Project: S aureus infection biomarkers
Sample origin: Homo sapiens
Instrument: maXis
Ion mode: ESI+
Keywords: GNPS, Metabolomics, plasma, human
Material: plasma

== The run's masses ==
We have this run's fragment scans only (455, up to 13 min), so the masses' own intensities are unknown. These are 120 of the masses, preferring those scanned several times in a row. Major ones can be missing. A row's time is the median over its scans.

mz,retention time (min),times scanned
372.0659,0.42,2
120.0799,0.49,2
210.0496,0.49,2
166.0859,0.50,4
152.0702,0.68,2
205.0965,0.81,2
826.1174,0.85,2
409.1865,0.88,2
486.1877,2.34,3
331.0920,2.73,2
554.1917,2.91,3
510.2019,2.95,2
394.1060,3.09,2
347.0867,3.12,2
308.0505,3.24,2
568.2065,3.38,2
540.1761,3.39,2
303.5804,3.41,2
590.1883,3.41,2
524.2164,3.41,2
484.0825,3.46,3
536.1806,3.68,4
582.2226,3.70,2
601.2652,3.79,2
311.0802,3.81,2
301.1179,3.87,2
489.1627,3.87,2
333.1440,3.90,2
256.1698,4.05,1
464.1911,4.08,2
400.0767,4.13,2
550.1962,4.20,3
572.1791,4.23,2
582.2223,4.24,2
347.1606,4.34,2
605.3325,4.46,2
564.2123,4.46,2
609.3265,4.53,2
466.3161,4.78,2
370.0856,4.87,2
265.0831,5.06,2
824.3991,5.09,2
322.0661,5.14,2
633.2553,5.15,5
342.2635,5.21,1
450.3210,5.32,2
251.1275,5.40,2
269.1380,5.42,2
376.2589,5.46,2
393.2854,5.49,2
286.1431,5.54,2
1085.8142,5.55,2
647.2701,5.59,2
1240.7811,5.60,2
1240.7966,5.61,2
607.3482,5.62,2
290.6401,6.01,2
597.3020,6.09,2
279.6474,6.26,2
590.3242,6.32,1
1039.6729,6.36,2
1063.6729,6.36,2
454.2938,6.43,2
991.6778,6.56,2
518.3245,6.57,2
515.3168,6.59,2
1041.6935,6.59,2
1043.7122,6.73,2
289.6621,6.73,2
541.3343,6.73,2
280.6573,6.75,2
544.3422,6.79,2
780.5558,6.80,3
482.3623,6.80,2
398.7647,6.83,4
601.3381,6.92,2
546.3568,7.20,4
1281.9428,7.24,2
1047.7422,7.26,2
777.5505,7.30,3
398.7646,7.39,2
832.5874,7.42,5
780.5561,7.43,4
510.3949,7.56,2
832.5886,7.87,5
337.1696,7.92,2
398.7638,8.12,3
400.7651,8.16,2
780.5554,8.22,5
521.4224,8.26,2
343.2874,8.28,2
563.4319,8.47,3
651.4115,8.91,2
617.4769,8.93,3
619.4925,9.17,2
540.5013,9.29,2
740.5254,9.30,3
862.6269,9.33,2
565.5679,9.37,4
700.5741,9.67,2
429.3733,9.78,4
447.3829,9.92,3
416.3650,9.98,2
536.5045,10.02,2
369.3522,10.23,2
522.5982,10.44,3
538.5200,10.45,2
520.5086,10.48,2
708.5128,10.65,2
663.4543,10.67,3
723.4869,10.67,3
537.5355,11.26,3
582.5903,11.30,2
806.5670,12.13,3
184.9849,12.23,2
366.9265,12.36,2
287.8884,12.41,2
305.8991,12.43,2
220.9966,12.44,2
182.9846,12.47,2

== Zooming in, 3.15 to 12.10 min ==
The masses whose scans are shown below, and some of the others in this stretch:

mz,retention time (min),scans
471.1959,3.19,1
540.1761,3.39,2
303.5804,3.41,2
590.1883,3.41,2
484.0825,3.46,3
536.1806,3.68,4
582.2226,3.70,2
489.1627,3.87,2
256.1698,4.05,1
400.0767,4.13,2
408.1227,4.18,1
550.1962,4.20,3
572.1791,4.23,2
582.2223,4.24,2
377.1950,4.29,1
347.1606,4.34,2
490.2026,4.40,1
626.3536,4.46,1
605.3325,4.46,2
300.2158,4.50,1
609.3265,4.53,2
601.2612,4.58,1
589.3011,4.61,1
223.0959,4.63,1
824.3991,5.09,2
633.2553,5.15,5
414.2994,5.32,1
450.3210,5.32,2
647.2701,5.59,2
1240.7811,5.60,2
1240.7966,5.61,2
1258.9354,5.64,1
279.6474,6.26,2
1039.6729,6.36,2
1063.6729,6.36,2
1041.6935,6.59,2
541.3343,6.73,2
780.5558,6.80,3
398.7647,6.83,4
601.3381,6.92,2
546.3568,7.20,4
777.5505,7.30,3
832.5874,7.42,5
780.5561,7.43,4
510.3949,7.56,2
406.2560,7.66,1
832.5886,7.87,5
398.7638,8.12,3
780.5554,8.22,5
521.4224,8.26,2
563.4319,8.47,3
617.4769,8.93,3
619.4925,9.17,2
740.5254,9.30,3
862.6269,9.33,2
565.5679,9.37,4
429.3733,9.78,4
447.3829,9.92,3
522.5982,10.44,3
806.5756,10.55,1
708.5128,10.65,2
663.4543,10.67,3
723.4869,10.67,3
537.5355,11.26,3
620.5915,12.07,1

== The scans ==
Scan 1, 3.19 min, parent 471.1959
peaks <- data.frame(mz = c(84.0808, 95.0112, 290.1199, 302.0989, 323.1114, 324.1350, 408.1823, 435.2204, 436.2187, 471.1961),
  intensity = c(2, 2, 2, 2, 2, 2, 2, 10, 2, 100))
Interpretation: Mass differences fit HCl to 435.2204. Low-mass fragments fit 84.0808 C5H10N+. Formula: undetermined. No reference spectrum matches.

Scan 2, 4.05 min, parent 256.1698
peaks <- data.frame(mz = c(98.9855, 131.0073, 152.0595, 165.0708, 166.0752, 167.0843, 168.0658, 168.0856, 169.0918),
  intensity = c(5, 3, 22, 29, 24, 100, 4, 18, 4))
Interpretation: Formula candidates: C17H22NO+ 0.09. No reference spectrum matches.

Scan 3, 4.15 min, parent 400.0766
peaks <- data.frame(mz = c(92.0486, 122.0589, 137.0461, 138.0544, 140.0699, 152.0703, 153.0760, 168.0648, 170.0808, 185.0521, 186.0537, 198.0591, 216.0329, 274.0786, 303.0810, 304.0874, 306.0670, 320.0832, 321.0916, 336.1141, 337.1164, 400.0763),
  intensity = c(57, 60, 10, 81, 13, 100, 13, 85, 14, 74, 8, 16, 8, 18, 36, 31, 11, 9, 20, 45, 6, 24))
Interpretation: Likely COc1ccnc(CS(=O)(=O)c2nc3ccc(OC(F)F)cc3[nH]2)c1OC (C16H15F2N3O5S, [M+H]+). Estimated probability 0.80.
Ranked candidates for C16H15F2N3O5S [M+H]+:
- COc1ccnc(CS(=O)(=O)c2nc3ccc(OC(F)F)cc3[nH]2)c1OC 80%
- none of these 20%
Peak formulas, by exact mass:
- 122.0589 C7H8NO+
- 336.1141 C16H16F2N3O3+ (loss of O2S)
- 400.0763 precursor

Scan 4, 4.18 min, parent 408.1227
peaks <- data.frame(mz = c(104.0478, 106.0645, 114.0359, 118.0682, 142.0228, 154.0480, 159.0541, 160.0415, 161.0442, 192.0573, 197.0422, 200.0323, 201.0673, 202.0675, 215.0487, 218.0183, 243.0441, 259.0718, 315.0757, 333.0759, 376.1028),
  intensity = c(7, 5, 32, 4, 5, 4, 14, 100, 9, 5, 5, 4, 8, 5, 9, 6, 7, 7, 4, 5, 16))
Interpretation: Likely formula C18H21N3O6S ([M+H]+, ion C18H22N3O6S+). This scan alone may not settle the call. Estimated probability 0.92.
Ranked candidates for C18H21N3O6S [M+H]+:
- COC(C(=O)NC(=O)NC1C(=O)N2C1SC(C)(C)C2C(=O)O)c1ccccc1 (in silico) 8%
- COC(=O)NC(C(=O)NC1C(=O)N2C1SC(C)(C)C2C(=O)O)c1ccccc1 (in silico) 3%
- none of these 89%
Peak formulas, by exact mass:
- 104.0478 C7H6N+
- 106.0645 C7H8N+
- 114.0359 C5H8NS+
- 142.0228 C4H4N3O3+
- 154.0480 C7H8NO3+
- 159.0541 C9H7N2O+
- 160.0415 C6H10NO2S+
- 202.0675 C12H12NS+
- 333.0759 C17H17O5S+ (loss of CH5N3O)

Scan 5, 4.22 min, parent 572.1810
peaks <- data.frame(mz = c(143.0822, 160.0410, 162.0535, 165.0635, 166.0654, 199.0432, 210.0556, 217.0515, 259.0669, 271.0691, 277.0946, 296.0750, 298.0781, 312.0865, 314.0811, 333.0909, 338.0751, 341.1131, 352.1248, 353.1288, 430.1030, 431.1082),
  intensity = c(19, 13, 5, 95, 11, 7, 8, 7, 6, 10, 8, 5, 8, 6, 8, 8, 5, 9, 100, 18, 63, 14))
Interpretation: [M+Na]+ of C24H31N5O8S; a weak lead is CCN1CCN(C(=O)NC(C(=O)NC(C(=O)OC)C2NC(C(=O)O)C(C)(C)S2)c2ccccc2)C(=O)C1=O or something close to it. Estimated probability 0.56.

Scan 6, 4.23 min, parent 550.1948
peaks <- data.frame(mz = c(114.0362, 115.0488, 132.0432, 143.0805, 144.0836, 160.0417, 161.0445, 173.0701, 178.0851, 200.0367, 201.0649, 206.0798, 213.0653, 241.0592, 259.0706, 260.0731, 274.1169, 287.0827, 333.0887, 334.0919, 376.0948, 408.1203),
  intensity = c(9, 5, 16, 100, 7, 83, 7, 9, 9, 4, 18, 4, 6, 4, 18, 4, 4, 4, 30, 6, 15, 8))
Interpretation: Appears at about the same time as scan 5, and the two masses fit one molecule, C24H31N5O8S, as [M+Na]+ there and [M+H]+ here. [M+H]+ of C24H31N5O8S; a weak lead is CCN1CCN(C(=O)NC(C(=O)NC(C(=O)OC)C2NC(C(=O)O)C(C)(C)S2)c2ccccc2)C(=O)C1=O or something close to it. Estimated probability 0.64. Likely class: Carboxylic acids and derivatives.
Peak formulas, by exact mass:
- 114.0362 C5H8NS+
- 115.0488 C4H7N2O2+
- 132.0432 C8H6NO+
- 143.0805 C6H11N2O2+
- 160.0417 C6H10NO2S+
- 173.0701 C10H9N2O+
- 178.0851 C10H12NO2+
- 200.0367 C8H10NO3S+
- 206.0798 C11H12NO3+

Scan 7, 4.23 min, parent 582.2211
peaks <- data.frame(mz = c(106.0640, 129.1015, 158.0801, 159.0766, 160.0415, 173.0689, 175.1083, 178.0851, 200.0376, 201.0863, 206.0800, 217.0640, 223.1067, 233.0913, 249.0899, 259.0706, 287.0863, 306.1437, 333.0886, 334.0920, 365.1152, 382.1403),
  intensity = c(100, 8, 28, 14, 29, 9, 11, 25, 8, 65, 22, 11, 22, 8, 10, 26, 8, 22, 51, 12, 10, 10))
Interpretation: Best ion formula, uncertain: C25H36N5O9S+. Estimated probability 0.69.
Peak formulas, by exact mass:
- 106.0640 C7H8N+
- 129.1015 C6H13N2O+
- 158.0801 C7H12NO3+
- 159.0766 C6H11N2O3+
- 160.0415 C6H10NO2S+
- 175.1083 C7H15N2O3+
- 178.0851 C10H12NO2+
- 201.0863 C8H13N2O4+
- 206.0800 C11H12NO3+
- 223.1067 C11H15N2O3+
- 233.0913 C12H13N2O3+

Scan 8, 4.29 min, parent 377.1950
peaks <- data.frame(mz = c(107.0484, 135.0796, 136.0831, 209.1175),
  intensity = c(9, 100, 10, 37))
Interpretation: Likely Bisphenol A bis(2,3-dihydroxypropyl) ether, CC(C)(c1ccc(OCC(O)CO)cc1)c1ccc(OCC(O)CO)cc1 (C21H28O6, [M+H]+). Estimated probability 0.85.
Ranked candidates for C21H28O6 [M+H]+:
- Bisphenol A bis(2,3-dihydroxypropyl) ether, CC(C)(c1ccc(OCC(O)CO)cc1)c1ccc(OCC(O)CO)cc1 85%
- none of these 15%
Peak formulas, by exact mass:
- 107.0484 C7H7O+
- 135.0796 C9H11O+
- 209.1175 C12H17O3+ (*C(C)(C)c1ccc(OCC(O)CO)cc1)

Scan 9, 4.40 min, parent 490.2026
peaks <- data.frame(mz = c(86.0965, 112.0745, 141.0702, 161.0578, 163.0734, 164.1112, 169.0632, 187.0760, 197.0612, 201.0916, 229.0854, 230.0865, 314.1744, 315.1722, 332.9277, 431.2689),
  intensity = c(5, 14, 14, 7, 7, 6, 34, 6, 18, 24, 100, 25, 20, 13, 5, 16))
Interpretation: Best ion formula, uncertain: C25H32NO9+. This scan alone may not settle the call. Estimated probability 0.72.
Peak formulas, by exact mass:
- 86.0965 C5H12N+
- 112.0745 C6H10NO+
- 141.0702 C11H9+
- 161.0578 C10H9O2+
- 163.0734 C10H11O2+
- 169.0632 C12H9O+
- 187.0760 C12H11O2+
- 197.0612 C13H9O2+
- 201.0916 C13H13O2+
- 229.0854 C14H13O3+
- 314.1744 C19H24NO3+
- 315.1722 C23H23O+

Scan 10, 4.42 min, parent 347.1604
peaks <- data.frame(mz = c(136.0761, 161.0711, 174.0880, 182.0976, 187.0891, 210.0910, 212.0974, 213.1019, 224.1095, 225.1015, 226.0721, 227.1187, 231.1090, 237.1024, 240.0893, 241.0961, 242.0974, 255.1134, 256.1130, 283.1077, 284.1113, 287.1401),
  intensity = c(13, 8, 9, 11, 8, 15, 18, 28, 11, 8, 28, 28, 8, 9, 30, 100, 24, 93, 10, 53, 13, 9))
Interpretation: Likely formula C18H22N2O5 ([M+H]+, ion C18H23N2O5+). Estimated probability 0.90.
Peak formulas, by exact mass:
- 136.0761 C8H10NO+
- 161.0711 C9H9N2O+
- 182.0976 C13H12N+
- 210.0910 C14H12NO+
- 213.1019 C13H13N2O+
- 225.1015 C14H13N2O+
- 226.0721 C10H12NO5+
- 227.1187 C14H15N2O+
- 237.1024 C15H13N2O+
- 241.0961 C14H13N2O2+
- 255.1134 C15H15N2O2+ (loss of C3H8O3)
- 283.1077 C16H15N2O3+
- 287.1401 C16H19N2O3+ (loss of C2H4O2)

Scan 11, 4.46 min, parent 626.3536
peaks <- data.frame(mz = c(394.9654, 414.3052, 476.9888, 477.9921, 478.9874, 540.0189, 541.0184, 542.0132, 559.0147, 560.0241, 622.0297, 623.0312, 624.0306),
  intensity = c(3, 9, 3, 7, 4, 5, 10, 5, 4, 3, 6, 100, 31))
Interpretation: The ion is C32H52NO11+. This scan alone may not settle the call. Much of the strong signal is not assigned to this ion.

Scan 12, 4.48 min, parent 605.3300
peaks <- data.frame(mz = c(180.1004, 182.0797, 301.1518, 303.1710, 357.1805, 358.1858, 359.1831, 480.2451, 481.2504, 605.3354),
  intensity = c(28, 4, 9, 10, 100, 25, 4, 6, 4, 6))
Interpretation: Likely formula C34H44N4O6 ([M+H]+, ion C34H45N4O6+). This scan alone may not settle the call. Estimated probability 0.73.
Peak formulas, by exact mass:
- 180.1004 C10H14NO2+
- 480.2451 C27H34N3O5+
- 481.2504 C31H33N2O3+

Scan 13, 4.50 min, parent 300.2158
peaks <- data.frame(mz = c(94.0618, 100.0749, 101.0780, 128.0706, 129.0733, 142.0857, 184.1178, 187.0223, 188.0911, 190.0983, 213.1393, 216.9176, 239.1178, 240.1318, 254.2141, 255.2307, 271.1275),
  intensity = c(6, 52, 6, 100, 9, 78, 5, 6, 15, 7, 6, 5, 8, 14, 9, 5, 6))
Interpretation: Formula candidates: C16H30NO4+ 0.48. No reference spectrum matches.

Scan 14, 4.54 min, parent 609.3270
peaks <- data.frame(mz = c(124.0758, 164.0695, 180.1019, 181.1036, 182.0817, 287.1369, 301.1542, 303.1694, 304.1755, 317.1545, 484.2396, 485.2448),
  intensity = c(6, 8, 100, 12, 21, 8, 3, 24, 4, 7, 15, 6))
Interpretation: Likely formula C33H44N4O7 ([M+H]+, ion C33H45N4O7+). Estimated probability 0.85. Likely class: Tetrapyrroles and derivatives.
Peak formulas, by exact mass:
- 124.0758 C7H10NO+
- 164.0695 C9H10NO2+
- 180.1019 C10H14NO2+
- 182.0817 C9H12NO3+
- 303.1694 C17H23N2O3+
- 317.1545 C22H21O2+
- 484.2396 C26H34N3O6+

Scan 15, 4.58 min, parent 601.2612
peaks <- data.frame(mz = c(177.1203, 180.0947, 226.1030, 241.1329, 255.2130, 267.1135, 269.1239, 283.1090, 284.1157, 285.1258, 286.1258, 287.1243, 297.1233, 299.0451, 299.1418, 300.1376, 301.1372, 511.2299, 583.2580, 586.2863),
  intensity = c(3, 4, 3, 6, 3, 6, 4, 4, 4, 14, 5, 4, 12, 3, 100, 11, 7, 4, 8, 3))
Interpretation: Likely formula C33H36N4O7 ([M+H]+, ion C33H37N4O7+). Estimated probability 0.88.
Ranked candidates for C33H36N4O7 [M+H]+:
- C=CC1=C(C)C(=Cc2[nH]c(Cc3[nH]c(C=C4NC(=O)C(C)=C4C=C)c(C)c3CCC(=O)O)c(CCC(=O)O)c2C)[NH+]([O-])C1=O 5%
- C=CC1=C(C)C(=Cc2[nH]c(Cc3[nH]c(C4OC45NC(=O)C(C)=C5C=C)c(C)c3CCC(=O)O)c(CCC(=O)O)c2C)NC1=O 4%
- C=CC1=C(C)C(=Cc2[nH]c(Cc3[nH]c(C=C4NC(=O)C(C)=C4C4CO4)c(C)c3CCC(=O)O)c(CCC(=O)O)c2C)NC1=O (in silico) 4%
- none of these 87%
Peak formulas, by exact mass:
- 241.1329 C15H17N2O+
- 286.1258 C13H20NO6+
- 299.1418 C22H19O+
- 300.1376 C21H18NO+
- 301.1372 C13H21N2O6+
- 511.2299 C30H31N4O4+ (loss of C3H6O3)
- 583.2580 C33H35N4O6+ (loss of H2O)

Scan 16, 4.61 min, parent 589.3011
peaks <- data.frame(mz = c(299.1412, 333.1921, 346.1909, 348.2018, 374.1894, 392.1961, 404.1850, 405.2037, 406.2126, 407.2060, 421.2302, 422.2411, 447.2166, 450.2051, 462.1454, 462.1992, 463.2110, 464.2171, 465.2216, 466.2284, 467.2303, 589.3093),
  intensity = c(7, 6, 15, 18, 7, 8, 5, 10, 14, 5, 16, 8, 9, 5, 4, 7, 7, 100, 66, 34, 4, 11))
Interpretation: Likely formula C33H40N4O6 ([M+H]+, ion C33H41N4O6+). Estimated probability 0.84.
Ranked candidates for C33H40N4O6 [M+H]+:
- CC=C1C(=CC2=NC(=Cc3[nH]c(CC4NC(=O)C(CC)=C4C)c(C)c3CCC(=O)O)C(CCC(=O)O)=C2C)NC(=O)C1C (in silico) 13%
- none of these 87%
Peak formulas, by exact mass:
- 346.1909 C22H24N3O+
- 374.1894 C23H24N3O2+
- 422.2411 C25H32N3O3+
- 447.2166 C28H31O5+
- 462.1992 C26H28N3O5+
- 463.2110 C28H31O6+
- 465.2216 C28H33O6+
- 466.2284 C26H32N3O5+

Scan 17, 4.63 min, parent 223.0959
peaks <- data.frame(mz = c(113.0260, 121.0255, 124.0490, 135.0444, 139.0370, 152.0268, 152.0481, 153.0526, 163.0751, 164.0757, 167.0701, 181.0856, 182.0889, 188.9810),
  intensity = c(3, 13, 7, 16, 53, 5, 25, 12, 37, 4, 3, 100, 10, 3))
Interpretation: The ion is C12H15O4+. Estimated probability 1.00. Likely class: Fatty Acyls.
Peak formulas, by exact mass:
- 135.0444 C8H7O2+ (loss of C4H8O2)
- 139.0370 C7H7O3+ (loss of C5H8O)
- 163.0751 C10H11O2+ (loss of C2H4O2)
- 181.0856 C10H13O3+ (loss of C2H2O)

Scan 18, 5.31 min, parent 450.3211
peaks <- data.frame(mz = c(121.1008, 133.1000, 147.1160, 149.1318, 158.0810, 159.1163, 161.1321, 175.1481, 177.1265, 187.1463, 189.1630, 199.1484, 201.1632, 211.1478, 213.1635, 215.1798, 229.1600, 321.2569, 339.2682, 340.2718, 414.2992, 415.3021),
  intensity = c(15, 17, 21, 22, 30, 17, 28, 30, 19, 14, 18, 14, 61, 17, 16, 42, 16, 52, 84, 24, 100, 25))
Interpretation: [M+H]+, C26H43NO5, CC(CCC(=O)NCC(=O)O)C1CCC2C3C(O)CC4CC(O)CCC4(C)C3CCC12C, Glycoursodeoxycholic acid [level 2] Ambiguous: glycodeoxycholic acid (CC(CCC(=O)NCC(=O)O)C1CCC2C3CCC4CC(O)CCC4(C)C3CC(O)C12C) fits too.
Peak formulas, by exact mass:
- 121.1008 C9H13+
- 133.1000 C10H13+
- 147.1160 C11H15+
- 149.1318 C11H17+
- 158.0810 C7H12NO3+
- 159.1163 C12H15+
- 161.1321 C12H17+
- 175.1481 C13H19+
- 177.1265 C12H17O+
- 187.1463 C14H19+
- 189.1630 C14H21+
- 199.1484 C15H19+
- 201.1632 C15H21+
- 211.1478 C16H19+
- 213.1635 C16H21+
- 215.1798 C16H23+
- 229.1600 C16H21O+
- 321.2569 C24H33+
- 339.2682 C24H35O+
- 414.2992 C26H40NO3+ (loss of 2 H2O)

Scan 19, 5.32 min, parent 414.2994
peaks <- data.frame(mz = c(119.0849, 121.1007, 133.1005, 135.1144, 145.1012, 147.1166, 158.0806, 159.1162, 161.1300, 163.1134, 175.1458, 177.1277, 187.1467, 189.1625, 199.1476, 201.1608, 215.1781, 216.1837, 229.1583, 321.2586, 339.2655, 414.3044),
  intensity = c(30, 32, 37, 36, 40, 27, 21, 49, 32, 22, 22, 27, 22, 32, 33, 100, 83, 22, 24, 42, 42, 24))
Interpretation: Elutes with scan 18, and together they fit one molecule, C26H43NO5, as [M+H]+ there and [M+H-2H2O]+ here. The ion is then C26H40NO3+.
Peak formulas, by exact mass:
- 119.0849 C9H11+
- 121.1007 C9H13+
- 133.1005 C10H13+
- 145.1012 C11H13+
- 147.1166 C11H15+
- 158.0806 C7H12NO3+
- 159.1162 C12H15+
- 175.1458 C13H19+
- 177.1277 C12H17O+
- 187.1467 C14H19+
- 189.1625 C14H21+
- 199.1476 C15H19+
- 215.1781 C16H23+
- 229.1583 C16H21O+
- 321.2586 C24H33+ (loss of C2H7NO3)
- 339.2655 C24H35O+ (loss of C2H5NO2)

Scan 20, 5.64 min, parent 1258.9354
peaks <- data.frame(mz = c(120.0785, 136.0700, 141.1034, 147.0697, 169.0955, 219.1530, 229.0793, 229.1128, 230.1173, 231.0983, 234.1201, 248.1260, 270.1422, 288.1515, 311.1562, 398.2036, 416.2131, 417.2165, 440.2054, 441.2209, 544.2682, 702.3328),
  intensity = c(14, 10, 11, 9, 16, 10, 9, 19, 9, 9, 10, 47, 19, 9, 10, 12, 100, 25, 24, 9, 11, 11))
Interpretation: Low-mass fragments fit 141.1034 C7H13N2O+. Formula: undetermined. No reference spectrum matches.

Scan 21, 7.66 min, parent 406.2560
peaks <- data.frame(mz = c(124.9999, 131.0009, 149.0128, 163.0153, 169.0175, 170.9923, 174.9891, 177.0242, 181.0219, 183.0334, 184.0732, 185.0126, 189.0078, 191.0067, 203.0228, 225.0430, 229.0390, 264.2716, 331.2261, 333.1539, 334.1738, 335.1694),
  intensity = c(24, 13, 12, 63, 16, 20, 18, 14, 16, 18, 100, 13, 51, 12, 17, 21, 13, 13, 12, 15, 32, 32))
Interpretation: Mass differences fit C2H5NO2 to 331.2261. Formula: undetermined. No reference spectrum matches.

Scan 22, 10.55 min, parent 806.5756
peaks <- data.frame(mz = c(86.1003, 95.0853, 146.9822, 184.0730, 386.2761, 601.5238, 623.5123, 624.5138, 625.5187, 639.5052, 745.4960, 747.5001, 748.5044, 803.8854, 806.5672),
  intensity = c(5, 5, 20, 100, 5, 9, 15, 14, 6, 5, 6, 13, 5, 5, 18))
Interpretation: Best ion formula, uncertain: C46H81NO8P+. This scan alone may not settle the call. Estimated probability 0.67.
Peak formulas, by exact mass:
- 95.0853 C7H11+
- 146.9822 C4H4O4P+
- 184.0730 C5H15NO4P+
- 747.5001 C43H72O8P+ (loss of C3H9N)
- 806.5672 precursor

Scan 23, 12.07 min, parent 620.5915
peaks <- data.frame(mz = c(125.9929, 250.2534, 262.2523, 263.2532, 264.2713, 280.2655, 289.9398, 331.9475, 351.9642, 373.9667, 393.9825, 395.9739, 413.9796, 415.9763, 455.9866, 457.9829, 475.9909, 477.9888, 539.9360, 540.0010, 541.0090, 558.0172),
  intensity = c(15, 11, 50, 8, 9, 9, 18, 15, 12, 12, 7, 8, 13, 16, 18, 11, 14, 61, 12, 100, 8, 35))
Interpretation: Reads as inorganic or metal-containing ion. Estimated probability 0.80.

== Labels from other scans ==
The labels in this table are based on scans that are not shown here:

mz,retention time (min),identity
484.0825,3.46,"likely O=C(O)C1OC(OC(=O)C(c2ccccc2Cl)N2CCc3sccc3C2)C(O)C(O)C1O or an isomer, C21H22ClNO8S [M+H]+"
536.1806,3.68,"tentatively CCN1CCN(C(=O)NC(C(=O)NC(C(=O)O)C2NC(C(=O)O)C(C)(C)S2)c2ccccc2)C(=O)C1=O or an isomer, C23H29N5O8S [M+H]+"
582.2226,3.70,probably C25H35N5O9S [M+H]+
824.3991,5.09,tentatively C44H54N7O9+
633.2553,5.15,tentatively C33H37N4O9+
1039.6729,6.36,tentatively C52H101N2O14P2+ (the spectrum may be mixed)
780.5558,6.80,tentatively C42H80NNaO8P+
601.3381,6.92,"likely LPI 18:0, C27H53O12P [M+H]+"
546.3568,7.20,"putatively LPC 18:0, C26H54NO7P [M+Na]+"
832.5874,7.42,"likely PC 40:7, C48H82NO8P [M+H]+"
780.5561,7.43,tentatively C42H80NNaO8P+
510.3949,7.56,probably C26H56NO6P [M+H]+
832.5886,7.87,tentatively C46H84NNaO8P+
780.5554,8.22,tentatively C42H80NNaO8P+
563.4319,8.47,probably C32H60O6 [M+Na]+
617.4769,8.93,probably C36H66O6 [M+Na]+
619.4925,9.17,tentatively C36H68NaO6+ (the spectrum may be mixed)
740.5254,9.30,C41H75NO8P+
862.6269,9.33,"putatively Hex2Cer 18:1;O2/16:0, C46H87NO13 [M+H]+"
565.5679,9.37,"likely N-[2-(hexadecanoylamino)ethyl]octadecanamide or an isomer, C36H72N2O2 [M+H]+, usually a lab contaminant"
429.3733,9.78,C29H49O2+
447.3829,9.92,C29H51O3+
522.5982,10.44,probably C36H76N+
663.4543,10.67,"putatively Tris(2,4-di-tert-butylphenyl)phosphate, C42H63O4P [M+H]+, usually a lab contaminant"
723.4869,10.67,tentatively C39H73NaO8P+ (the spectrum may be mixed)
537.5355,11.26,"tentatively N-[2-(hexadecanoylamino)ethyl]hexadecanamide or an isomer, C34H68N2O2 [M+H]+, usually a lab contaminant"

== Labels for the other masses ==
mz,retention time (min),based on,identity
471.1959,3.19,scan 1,unknown
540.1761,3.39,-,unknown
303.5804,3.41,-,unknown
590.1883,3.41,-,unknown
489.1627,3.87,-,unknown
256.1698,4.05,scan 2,unknown
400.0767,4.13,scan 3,"likely COc1ccnc(CS(=O)(=O)c2nc3ccc(OC(F)F)cc3[nH]2)c1OC, C16H15F2N3O5S [M+H]+"
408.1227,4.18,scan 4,probably C18H21N3O6S [M+H]+
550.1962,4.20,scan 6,"tentatively CCN1CCN(C(=O)NC(C(=O)NC(C(=O)OC)C2NC(C(=O)O)C(C)(C)S2)c2ccccc2)C(=O)C1=O or an isomer, C24H31N5O8S [M+H]+"
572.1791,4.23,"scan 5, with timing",probably [M+Na]+ of the molecule that gives 550.1962 (C24H31N5O8S)
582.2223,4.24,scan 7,tentatively C25H36N5O9S+
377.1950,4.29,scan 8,"likely Bisphenol A bis(2,3-dihydroxypropyl) ether, C21H28O6 [M+H]+, usually a lab contaminant"
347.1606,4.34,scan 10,probably C18H22N2O5 [M+H]+
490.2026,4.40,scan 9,tentatively C25H32NO9+
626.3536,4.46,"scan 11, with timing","probably C32H52NO11+ (the spectrum may be mixed), though it may just be [M+NH4]+ of the molecule that gives 609.3265 (C33H44N4O7)"
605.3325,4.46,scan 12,probably C34H44N4O6 [M+H]+
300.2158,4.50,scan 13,unknown
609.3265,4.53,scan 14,probably C33H44N4O7 [M+H]+
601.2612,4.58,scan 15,probably C33H36N4O7 [M+H]+
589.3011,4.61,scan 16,probably C33H40N4O6 [M+H]+
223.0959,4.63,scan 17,C12H15O4+
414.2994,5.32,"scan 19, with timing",probably [M+H-2H2O]+ of the molecule that gives 450.3210 (putatively Glycoursodeoxycholic acid or an isomer)
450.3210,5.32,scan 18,"putatively Glycoursodeoxycholic acid or an isomer, C26H43NO5 [M+H]+"
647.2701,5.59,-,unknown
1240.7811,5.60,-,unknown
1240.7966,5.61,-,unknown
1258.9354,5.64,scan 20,unknown
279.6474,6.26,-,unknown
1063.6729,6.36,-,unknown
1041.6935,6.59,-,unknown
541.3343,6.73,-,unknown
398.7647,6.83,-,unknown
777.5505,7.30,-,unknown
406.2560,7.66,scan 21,unknown
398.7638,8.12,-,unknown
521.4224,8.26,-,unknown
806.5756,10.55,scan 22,tentatively C46H81NO8P+
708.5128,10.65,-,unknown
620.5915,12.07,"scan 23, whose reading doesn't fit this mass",unknown

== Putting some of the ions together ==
- At 4.20 min, 2 masses probably come from one molecule, tentatively CCN1CCN(C(=O)NC(C(=O)NC(C(=O)OC)C2NC(C(=O)O)C(C)(C)S2)c2ccccc2)C(=O)C1=O or an isomer (C24H31N5O8S): 550.1962 [M+H]+ and 572.1791 [M+Na]+.
- At 5.32 min, 2 masses probably come from one molecule, putatively Glycoursodeoxycholic acid or an isomer (C26H43NO5): 450.3210 [M+H]+ and 414.2994 [M+H-2H2O]+.